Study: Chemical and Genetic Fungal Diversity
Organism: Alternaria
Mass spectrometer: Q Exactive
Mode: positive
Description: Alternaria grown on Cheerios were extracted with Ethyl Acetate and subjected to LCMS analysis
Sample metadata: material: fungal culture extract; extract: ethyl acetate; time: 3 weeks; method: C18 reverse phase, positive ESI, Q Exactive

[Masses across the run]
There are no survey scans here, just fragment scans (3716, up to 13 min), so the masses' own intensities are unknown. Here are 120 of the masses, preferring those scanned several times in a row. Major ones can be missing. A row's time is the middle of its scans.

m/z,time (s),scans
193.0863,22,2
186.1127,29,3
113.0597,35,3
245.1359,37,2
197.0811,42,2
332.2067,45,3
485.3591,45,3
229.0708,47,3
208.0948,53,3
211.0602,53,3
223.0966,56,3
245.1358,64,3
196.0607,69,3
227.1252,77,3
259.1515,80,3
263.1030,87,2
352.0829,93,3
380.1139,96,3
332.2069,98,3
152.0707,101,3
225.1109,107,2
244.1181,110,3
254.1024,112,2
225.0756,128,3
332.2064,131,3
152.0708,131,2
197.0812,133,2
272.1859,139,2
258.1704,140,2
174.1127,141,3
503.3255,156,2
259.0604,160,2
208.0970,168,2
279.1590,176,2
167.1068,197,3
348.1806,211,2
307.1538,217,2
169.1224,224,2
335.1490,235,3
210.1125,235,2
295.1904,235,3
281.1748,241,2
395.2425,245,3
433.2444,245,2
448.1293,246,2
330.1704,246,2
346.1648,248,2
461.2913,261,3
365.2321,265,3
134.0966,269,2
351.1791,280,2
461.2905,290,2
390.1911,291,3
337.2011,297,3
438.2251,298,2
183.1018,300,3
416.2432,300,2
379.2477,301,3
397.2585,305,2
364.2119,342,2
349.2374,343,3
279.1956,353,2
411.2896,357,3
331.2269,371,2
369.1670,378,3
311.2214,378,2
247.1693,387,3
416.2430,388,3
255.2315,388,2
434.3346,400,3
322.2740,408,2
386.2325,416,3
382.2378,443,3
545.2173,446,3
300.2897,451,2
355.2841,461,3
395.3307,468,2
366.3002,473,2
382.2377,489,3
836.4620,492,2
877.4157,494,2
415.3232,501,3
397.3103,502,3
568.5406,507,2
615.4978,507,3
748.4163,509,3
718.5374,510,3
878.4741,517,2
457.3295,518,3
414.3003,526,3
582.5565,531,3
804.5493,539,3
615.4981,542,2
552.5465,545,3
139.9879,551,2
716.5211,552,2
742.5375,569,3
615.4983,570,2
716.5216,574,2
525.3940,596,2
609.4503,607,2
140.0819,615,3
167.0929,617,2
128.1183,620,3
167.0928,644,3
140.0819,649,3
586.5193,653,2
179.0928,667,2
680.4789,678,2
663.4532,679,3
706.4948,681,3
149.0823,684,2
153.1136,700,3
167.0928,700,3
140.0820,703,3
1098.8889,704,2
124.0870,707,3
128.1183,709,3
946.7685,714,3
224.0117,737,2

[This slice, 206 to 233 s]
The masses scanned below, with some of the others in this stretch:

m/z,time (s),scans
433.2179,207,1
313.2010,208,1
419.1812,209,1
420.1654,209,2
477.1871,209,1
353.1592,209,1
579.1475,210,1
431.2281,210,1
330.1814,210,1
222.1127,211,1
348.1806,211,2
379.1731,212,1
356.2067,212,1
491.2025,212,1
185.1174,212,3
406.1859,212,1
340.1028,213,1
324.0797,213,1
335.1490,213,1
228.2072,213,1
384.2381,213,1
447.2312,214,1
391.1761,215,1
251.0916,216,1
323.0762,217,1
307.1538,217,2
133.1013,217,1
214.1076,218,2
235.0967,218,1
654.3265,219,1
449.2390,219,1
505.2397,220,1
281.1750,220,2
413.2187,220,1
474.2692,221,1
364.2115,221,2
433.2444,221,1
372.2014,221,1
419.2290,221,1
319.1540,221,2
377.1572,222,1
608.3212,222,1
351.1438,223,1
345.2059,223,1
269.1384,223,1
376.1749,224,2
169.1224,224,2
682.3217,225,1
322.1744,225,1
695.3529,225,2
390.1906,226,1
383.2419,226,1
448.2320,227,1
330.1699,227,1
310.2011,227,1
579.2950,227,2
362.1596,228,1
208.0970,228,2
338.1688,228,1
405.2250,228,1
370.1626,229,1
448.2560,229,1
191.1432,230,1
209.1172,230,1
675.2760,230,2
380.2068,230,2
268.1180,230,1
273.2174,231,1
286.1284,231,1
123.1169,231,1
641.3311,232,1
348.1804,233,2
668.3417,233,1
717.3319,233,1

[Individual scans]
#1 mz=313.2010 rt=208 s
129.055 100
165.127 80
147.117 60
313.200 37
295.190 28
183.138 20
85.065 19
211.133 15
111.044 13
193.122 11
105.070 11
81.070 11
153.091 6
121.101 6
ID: Tentative composition C17H29O5+.
Assigned peaks: 313.200 precursor; 295.190 C17H27O4+; 211.133 C12H19O3+; 193.122 C12H17O2+; 183.138 C11H19O2+; 165.127 C11H17O+; 153.091 C9H13O2+; 129.055 C6H9O3+; 111.044 C6H7O2+; 105.070 C8H9+; 85.065 C5H9O+; 81.070 C6H9+

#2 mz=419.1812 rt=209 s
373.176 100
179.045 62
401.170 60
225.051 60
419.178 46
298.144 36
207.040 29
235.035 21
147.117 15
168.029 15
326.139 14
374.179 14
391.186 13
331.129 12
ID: The ion is C21H27N2O7+. Likely class: Carboxylic acids and derivatives.
Assigned peaks: 419.178 precursor; 401.170 C21H25N2O6+; 391.186 C20H27N2O6+; 373.176 C20H25N2O5+; 331.129 C17H19N2O5+; 326.139 C19H20NO4+; 298.144 C18H20NO3+; 235.035 C10H7N2O5+; 225.051 C9H9N2O5+; 207.040 C9H7N2O4+; 179.045 C8H7N2O3+; 168.029 C7H6NO4+

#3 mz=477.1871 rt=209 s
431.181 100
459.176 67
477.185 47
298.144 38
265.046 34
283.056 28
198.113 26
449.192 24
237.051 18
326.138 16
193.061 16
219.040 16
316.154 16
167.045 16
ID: Ion C23H29N2O9+, likely [M+H]+ of C23H28N2O9; structure open.
Assigned peaks: 477.185 precursor; 459.176 C23H27N2O8+; 449.192 C22H29N2O8+; 431.181 C22H27N2O7+; 326.138 C19H20NO4+; 316.154 C18H22NO4+; 298.144 C18H20NO3+; 283.056 C11H11N2O7+; 265.046 C11H9N2O6+; 237.051 C10H9N2O5+; 219.040 C10H7N2O4+; 198.113 C10H16NO3+; 193.061 C9H9N2O3+; 167.045 C7H7N2O3+

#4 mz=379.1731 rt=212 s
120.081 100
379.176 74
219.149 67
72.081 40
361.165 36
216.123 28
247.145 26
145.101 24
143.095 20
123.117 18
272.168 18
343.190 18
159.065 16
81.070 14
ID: By mass alone: 159.065 C7H11O4+, 145.101 C11H13+, 123.117 C9H15+, 120.081 C8H10N+, 81.070 C6H9+, 72.081 C4H10N+.

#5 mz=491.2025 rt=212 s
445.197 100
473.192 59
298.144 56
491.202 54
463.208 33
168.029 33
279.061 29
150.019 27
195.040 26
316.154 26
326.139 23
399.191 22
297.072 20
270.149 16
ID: Ion C24H31N2O9+, likely [M+H]+ of C24H30N2O9; structure open.
Assigned peaks: 491.202 precursor; 473.192 C24H29N2O8+; 463.208 C23H31N2O8+; 445.197 C23H29N2O7+; 399.191 C22H27N2O5+; 326.139 C19H20NO4+; 316.154 C18H22NO4+; 298.144 C18H20NO3+; 297.072 C12H13N2O7+; 279.061 C12H11N2O6+; 270.149 C17H20NO2+; 195.040 C8H7N2O4+; 168.029 C7H6NO4+; 150.019 C7H4NO3+

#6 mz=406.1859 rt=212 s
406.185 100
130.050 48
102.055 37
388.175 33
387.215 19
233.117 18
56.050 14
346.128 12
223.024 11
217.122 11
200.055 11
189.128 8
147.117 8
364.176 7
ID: Ion C21H28NO7+, likely [M+H]+ of C21H27NO7; structure open.
Assigned peaks: 406.185 precursor; 388.175 C21H26NO6+; 364.176 C19H26NO6+; 346.128 C18H20NO6+; 233.117 C14H17O3+; 223.024 C10H7O6+; 217.122 C14H17O2+; 200.055 C8H10NO5+; 189.128 C13H17O+; 130.050 C5H8NO3+; 102.055 C4H8NO2+; 56.050 C3H6N+

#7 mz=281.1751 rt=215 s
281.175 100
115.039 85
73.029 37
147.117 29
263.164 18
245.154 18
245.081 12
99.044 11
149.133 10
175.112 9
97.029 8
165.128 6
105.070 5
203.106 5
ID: The ion is C16H25O4+.
Assigned peaks: 281.175 precursor; 263.164 C16H23O3+; 245.154 C16H21O2+; 203.106 C13H15O2+; 175.112 C12H15O+; 165.128 C11H17O+; 149.133 C11H17+; 115.039 C5H7O3+; 105.070 C8H9+; 99.044 C5H7O2+; 97.029 C5H5O2+; 73.029 C3H5O2+

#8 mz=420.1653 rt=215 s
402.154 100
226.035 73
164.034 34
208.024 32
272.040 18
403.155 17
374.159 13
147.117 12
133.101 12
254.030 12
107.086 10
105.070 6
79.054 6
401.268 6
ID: Ion C21H26NO8+, likely [M+H]+ of C21H25NO8; structure open. Likely class: Carboxylic acids and derivatives.
Assigned peaks: 402.154 C21H24NO7+; 272.040 C10H10NO8+; 254.030 C10H8NO7+; 226.035 C9H8NO6+; 208.024 C9H6NO5+; 164.034 C8H6NO3+; 107.086 C8H11+; 105.070 C8H9+; 79.054 C6H7+

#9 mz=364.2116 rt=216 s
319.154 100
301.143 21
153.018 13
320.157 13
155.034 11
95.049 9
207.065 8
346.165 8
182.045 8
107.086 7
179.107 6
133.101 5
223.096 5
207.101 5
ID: The ion is C20H30NO5+.
Assigned peaks: 319.154 C18H23O5+; 301.143 C18H21O4+; 223.096 C12H15O4+; 207.101 C12H15O3+; 207.065 C11H11O4+; 182.045 C8H8NO4+; 179.107 C11H15O2+; 155.034 C7H7O4+; 153.018 C7H5O4+; 107.086 C8H11+; 95.049 C6H7O+

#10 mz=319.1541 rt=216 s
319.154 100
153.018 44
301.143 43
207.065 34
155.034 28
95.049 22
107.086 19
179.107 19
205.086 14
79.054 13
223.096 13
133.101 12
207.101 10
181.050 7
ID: The ion is C18H23O5+.
Assigned peaks: 319.154 precursor; 301.143 C18H21O4+; 223.096 C12H15O4+; 207.101 C12H15O3+; 207.065 C11H11O4+; 205.086 C12H13O3+; 181.050 C9H9O4+; 179.107 C11H15O2+; 155.034 C7H7O4+; 153.018 C7H5O4+; 107.086 C8H11+; 95.049 C6H7O+; 79.054 C6H7+

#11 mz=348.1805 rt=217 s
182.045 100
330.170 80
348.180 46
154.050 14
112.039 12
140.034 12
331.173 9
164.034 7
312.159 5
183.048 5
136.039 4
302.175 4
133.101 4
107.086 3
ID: The ion is C19H26NO5+.
Assigned peaks: 348.180 precursor; 330.170 C19H24NO4+; 312.159 C19H22NO3+; 302.175 C18H24NO3+; 182.045 C8H8NO4+; 164.034 C8H6NO3+; 154.050 C7H8NO3+; 140.034 C6H6NO3+; 136.039 C7H6NO2+; 112.039 C5H6NO2+

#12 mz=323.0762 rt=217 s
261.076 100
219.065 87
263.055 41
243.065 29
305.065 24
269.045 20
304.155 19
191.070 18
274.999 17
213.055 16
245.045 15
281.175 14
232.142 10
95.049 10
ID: Ion C15H15O8+, likely [M+H]+ of C15H14O8; structure open.
Ranked candidates for C15H14O8 [M+H]+: COc1cc(O)c(C(=O)O)c(C2=CC(=O)OC2(C)CC(=O)O)c1 (0.32); COc1cc(O)c2c(c1)C1(CC(=O)O)OC(=O)CC1(C)OC2=O (0.08); COc1cc(O)c2c(c1)C(=CC(=O)O)C(C)(CC(=O)O)OC2=O (0.06); something else (0.54)
Assigned peaks: 305.065 C15H13O7+; 269.045 C15H9O5+; 263.055 C13H11O6+; 261.076 C14H13O5+; 245.045 C13H9O5+; 243.065 C14H11O4+; 219.065 C12H11O4+; 213.055 C13H9O3+; 191.070 C11H11O3+; 95.049 C6H7O+

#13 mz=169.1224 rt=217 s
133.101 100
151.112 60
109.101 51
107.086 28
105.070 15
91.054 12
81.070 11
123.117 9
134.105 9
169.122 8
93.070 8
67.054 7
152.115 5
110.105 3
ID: The ion is C10H17O2+. Likely class: Lactones.
Assigned peaks: 169.122 precursor; 151.112 C10H15O+; 123.117 C9H15+; 109.101 C8H13+; 107.086 C8H11+; 105.070 C8H9+; 93.070 C7H9+; 91.054 C7H7+; 81.070 C6H9+; 67.054 C5H7+

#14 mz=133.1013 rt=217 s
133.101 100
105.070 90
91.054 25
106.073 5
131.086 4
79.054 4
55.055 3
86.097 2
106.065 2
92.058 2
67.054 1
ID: The ion is C10H13+.
Assigned peaks: 105.070 C8H9+; 91.054 C7H7+; 79.054 C6H7+

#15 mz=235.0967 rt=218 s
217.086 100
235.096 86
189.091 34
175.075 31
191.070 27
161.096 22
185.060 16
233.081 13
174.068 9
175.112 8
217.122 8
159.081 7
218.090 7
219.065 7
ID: Ion C13H15O4+, likely [M+H]+ of C13H14O4; structure open.
Assigned peaks: 235.096 precursor; 219.065 C12H11O4+; 217.086 C13H13O3+; 191.070 C11H11O3+; 189.091 C12H13O2+; 185.060 C12H9O2+; 175.075 C11H11O2+; 161.096 C11H13O+; 159.081 C11H11O+

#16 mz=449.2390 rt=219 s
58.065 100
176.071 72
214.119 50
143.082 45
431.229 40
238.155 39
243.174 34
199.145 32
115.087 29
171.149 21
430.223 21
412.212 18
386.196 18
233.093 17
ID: Ion C22H33N4O6+, likely [M+H]+ of C22H32N4O6; structure open. Likely class: Carboxylic acids and derivatives.
Assigned peaks: 431.229 C22H31N4O5+; 243.174 C17H23O+; 238.155 C12H20N3O2+; 233.093 C12H13N2O3+; 214.119 C9H16N3O3+; 199.145 C10H19N2O2+; 176.071 C10H10NO2+; 171.149 C9H19N2O+; 143.082 C6H11N2O2+; 115.087 C5H11N2O+; 58.065 C3H8N+

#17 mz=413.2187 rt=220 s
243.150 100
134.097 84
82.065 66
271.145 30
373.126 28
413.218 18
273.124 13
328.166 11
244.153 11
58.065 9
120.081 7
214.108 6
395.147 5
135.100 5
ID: Tentative composition C22H29N4O4+.
Assigned peaks: 413.218 precursor; 328.166 C18H22N3O3+; 273.124 C15H17N2O3+; 271.145 C16H19N2O2+; 243.150 C15H19N2O+; 214.108 C10H16NO4+; 134.097 C9H12N+; 120.081 C8H10N+; 82.065 C5H8N+; 58.065 C3H8N+

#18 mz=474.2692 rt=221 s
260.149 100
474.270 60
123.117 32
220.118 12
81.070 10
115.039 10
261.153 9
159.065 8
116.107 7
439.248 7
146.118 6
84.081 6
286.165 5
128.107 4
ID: Ion C23H40NO9+, likely [M+H]+ of C23H39NO9; structure open. Likely class: Carboxylic acids and derivatives.
Ranked candidates for C23H39NO9 [M+H]+: COC(=O)CCC(=O)OCCOCCN1C(C)(C)CC(OC(=O)CCC(=O)OC)CC1(C)C (in silico) (0.22); something else (0.78)
Assigned peaks: 474.270 precursor; 286.165 C14H24NO5+; 260.149 C12H22NO5+; 220.118 C9H18NO5+; 159.065 C7H11O4+; 146.118 C7H16NO2+; 128.107 C7H14NO+; 123.117 C9H15+; 116.107 C6H14NO+; 115.039 C5H7O3+; 84.081 C5H10N+; 81.070 C6H9+

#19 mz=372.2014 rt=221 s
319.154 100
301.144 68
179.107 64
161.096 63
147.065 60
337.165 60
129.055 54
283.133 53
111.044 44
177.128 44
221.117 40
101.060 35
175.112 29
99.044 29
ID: The ion is C18H30NO7+.
Assigned peaks: 337.165 C18H25O6+; 319.154 C18H23O5+; 301.144 C18H21O4+; 283.133 C18H19O3+; 221.117 C13H17O3+; 179.107 C11H15O2+; 177.128 C12H17O+; 175.112 C12H15O+; 161.096 C11H13O+; 147.065 C6H11O4+; 129.055 C6H9O3+; 111.044 C6H7O2+; 101.060 C5H9O2+; 99.044 C5H7O2+

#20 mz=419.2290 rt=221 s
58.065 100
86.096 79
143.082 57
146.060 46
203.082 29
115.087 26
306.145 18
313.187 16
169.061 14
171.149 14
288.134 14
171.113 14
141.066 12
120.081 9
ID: Ion C21H31N4O5+, likely [M+H]+ of C21H30N4O5; structure open. Likely class: Carboxylic acids and derivatives.
Assigned peaks: 313.187 C14H25N4O4+; 306.145 C15H20N3O4+; 288.134 C15H18N3O3+; 203.082 C11H11N2O2+; 171.149 C9H19N2O+; 171.113 C8H15N2O2+; 169.061 C7H9N2O3+; 146.060 C9H8NO+; 143.082 C6H11N2O2+; 141.066 C6H9N2O2+; 120.081 C8H10N+; 115.087 C5H11N2O+; 86.096 C5H12N+; 58.065 C3H8N+

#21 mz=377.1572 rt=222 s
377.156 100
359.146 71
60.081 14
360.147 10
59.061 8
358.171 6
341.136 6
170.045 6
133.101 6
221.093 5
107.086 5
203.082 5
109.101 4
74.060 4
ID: Ion C18H26NaO7+, likely [M+Na]+ of C18H26O7; structure open.
Assigned peaks: 377.156 precursor; 359.146 C18H24NaO6+; 109.101 C8H13+; 107.086 C8H11+

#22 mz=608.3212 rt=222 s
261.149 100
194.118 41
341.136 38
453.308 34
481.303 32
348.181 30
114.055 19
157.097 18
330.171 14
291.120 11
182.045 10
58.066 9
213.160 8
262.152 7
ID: By mass alone: 157.097 C7H13N2O2+, 114.055 C5H8NO2+, 58.066 C3H8N+.

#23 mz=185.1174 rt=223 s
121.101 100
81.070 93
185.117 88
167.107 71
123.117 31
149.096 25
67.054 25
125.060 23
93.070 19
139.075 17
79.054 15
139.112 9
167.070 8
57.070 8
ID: Ion C10H17O3+, likely [M+H]+ of C10H16O3; structure open.
Assigned peaks: 185.117 precursor; 167.107 C10H15O2+; 149.096 C10H13O+; 139.112 C9H15O+; 139.075 C8H11O2+; 125.060 C7H9O2+; 123.117 C9H15+; 93.070 C7H9+; 81.070 C6H9+; 79.054 C6H7+; 67.054 C5H7+; 57.070 C4H9+

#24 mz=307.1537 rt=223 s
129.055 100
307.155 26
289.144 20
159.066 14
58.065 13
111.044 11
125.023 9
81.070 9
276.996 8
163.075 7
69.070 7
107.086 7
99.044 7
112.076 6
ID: The ion is C17H23O5+.
Assigned peaks: 307.155 precursor; 289.144 C17H21O4+; 163.075 C10H11O2+; 159.066 C7H11O4+; 129.055 C6H9O3+; 125.023 C6H5O3+; 111.044 C6H7O2+; 107.086 C8H11+; 99.044 C5H7O2+; 81.070 C6H9+; 69.070 C5H9+

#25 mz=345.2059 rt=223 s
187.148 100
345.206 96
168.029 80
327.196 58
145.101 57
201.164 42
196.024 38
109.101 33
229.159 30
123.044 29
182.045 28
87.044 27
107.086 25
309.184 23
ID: The ion is C21H29O4+.
Assigned peaks: 345.206 precursor; 327.196 C21H27O3+; 309.184 C21H25O2+; 229.159 C16H21O+; 201.164 C15H21+; 187.148 C14H19+; 145.101 C11H13+; 123.044 C7H7O2+; 109.101 C8H13+; 107.086 C8H11+; 87.044 C4H7O2+

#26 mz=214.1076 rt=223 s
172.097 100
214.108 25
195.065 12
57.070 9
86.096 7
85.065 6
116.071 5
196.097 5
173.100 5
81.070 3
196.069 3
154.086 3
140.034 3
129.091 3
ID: The ion is C10H16NO4+.
Assigned peaks: 214.108 precursor; 196.097 C10H14NO3+; 172.097 C8H14NO3+; 116.071 C5H10NO2+; 86.096 C5H12N+; 85.065 C5H9O+; 57.070 C4H9+

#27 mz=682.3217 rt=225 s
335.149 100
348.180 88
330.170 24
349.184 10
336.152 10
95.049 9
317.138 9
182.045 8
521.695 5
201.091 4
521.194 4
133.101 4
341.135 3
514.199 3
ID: By mass alone: 95.049 C6H7O+. Formula candidates: C37H48NO11+ 0.43.

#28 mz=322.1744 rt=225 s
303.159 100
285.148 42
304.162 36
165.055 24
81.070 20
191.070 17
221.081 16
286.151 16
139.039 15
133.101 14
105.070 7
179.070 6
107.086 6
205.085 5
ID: By mass alone: 139.039 C7H7O3+, 107.086 C8H11+, 105.070 C8H9+, 81.070 C6H9+.

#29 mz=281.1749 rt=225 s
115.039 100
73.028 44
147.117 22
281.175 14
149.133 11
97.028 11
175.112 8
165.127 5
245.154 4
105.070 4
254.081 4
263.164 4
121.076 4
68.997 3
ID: The ion is C16H25O4+.
Assigned peaks: 281.175 precursor; 263.164 C16H23O3+; 245.154 C16H21O2+; 175.112 C12H15O+; 165.127 C11H17O+; 149.133 C11H17+; 115.039 C5H7O3+; 105.070 C8H9+; 97.028 C5H5O2+; 73.028 C3H5O2+

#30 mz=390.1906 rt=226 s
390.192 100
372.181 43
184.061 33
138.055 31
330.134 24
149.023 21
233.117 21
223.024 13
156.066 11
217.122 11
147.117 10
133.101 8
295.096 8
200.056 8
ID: Ion C21H28NO6+, likely [M+H]+ of C21H27NO6; structure open.
Assigned peaks: 390.192 precursor; 372.181 C21H26NO5+; 330.134 C18H20NO5+; 295.096 C18H15O4+; 233.117 C14H17O3+; 223.024 C10H7O6+; 217.122 C14H17O2+; 200.056 C8H10NO5+; 184.061 C8H10NO4+; 156.066 C7H10NO3+; 149.023 C8H5O3+; 138.055 C7H8NO2+

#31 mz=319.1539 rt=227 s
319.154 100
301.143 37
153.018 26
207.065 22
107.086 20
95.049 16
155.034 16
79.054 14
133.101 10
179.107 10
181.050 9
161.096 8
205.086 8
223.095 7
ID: The ion is C18H23O5+.
Assigned peaks: 319.154 precursor; 301.143 C18H21O4+; 207.065 C11H11O4+; 205.086 C12H13O3+; 181.050 C9H9O4+; 179.107 C11H15O2+; 161.096 C11H13O+; 155.034 C7H7O4+; 153.018 C7H5O4+; 107.086 C8H11+; 95.049 C6H7O+; 79.054 C6H7+

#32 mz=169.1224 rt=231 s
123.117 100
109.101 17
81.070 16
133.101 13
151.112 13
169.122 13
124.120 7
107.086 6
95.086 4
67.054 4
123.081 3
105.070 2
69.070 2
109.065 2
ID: Ion C10H17O2+, likely [M+H]+ of C10H16O2; structure open.
Ranked candidates for C10H16O2 [M+H]+: Chrysanthemic acid, CC(C)=CC1C(C(=O)O)C1(C)C (0.10); CC1COC(=O)C2C(C)CCC12 (0.07); something else (0.83)
Assigned peaks: 169.122 precursor; 151.112 C10H15O+; 123.117 C9H15+; 109.101 C8H13+; 107.086 C8H11+; 81.070 C6H9+

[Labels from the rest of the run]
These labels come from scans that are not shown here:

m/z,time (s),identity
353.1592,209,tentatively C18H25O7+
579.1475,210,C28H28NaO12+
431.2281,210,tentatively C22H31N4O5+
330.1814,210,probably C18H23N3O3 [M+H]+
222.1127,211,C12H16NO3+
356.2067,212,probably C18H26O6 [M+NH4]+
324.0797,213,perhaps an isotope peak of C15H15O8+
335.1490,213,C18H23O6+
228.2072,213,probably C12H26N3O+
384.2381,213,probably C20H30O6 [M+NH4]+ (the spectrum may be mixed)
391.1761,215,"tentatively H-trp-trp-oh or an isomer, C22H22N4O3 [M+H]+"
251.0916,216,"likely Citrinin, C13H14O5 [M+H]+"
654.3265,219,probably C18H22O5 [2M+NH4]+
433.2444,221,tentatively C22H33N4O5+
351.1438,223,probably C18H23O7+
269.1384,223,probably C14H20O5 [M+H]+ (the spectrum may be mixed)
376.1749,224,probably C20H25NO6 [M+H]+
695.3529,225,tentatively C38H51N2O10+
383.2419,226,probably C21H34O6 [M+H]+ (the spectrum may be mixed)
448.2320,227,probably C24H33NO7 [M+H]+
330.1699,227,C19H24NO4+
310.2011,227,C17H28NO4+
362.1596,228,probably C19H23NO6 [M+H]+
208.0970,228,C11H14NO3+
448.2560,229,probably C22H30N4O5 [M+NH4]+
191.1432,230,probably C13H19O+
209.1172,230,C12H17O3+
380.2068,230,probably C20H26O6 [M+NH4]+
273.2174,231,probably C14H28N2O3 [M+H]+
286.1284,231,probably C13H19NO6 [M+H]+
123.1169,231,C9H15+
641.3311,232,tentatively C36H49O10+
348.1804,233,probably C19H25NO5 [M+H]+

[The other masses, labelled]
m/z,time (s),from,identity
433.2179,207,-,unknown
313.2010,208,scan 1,tentatively C17H29O5+
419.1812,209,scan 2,C21H27N2O7+
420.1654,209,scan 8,probably C21H25NO8 [M+H]+
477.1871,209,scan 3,probably C23H28N2O9 [M+H]+
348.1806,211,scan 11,C19H26NO5+
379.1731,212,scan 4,unknown
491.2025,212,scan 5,probably C24H30N2O9 [M+H]+
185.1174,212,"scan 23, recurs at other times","probably C10H16O3 [M+H]+ (perhaps background, or a peak's tail)"
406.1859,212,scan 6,probably C21H27NO7 [M+H]+
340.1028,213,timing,probably [M+NH4]+ of the molecule that gives 323.0762 (C15H14O8)
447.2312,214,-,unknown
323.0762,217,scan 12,probably C15H14O8 [M+H]+
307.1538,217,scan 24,C17H23O5+
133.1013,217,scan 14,C10H13+
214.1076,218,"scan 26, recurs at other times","C10H16NO4+ (perhaps background, or a peak's tail)"
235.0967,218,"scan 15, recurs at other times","probably C13H14O4 [M+H]+ (perhaps background, or a peak's tail)"
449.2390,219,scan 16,probably C22H32N4O6 [M+H]+
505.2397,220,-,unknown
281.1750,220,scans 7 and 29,C16H25O4+
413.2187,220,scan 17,tentatively C22H29N4O4+
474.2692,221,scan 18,probably C23H39NO9 [M+H]+
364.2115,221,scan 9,C20H30NO5+
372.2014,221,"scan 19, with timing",probably [M+NH4]+ of the molecule that gives 377.1572 (C18H26O7)
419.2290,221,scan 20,probably C21H30N4O5 [M+H]+
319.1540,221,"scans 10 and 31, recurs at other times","C18H23O5+ (perhaps background, or a peak's tail)"
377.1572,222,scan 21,probably C18H26O7 [M+Na]+
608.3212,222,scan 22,unknown
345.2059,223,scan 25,C21H29O4+
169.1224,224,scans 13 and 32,probably C10H16O2 [M+H]+
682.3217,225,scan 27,unknown
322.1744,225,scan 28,unknown
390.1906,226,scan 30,probably C21H27NO6 [M+H]+
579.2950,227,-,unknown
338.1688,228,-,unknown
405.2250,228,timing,probably [M+Na]+ of the molecule that gives 383.2419 (C21H34O6)
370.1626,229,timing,probably [M+Na]+ of the molecule that gives 348.1804 (C19H25NO5)
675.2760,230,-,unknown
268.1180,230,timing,probably [M+H-H2O]+ of the molecule that gives 286.1284 (C13H19NO6)
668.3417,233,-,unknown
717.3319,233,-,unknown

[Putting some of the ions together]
- At 217 s, 2 masses probably come from one molecule, C15H14O8: 323.0762 [M+H]+ and 340.1028 [M+NH4]+.
- At 222 s, 2 masses probably come from one molecule, C18H26O7: 377.1572 [M+Na]+ and 372.2014 [M+NH4]+.
- At 226 s, 2 masses probably come from one molecule, C21H34O6: 383.2419 [M+H]+ and 405.2250 [M+Na]+.
- At 231 s, 2 masses probably come from one molecule, C13H19NO6: 286.1284 [M+H]+ and 268.1180 [M+H-H2O]+.
- At 233 s, 2 masses probably come from one molecule, C19H25NO5: 348.1804 [M+H]+ and 370.1626 [M+Na]+.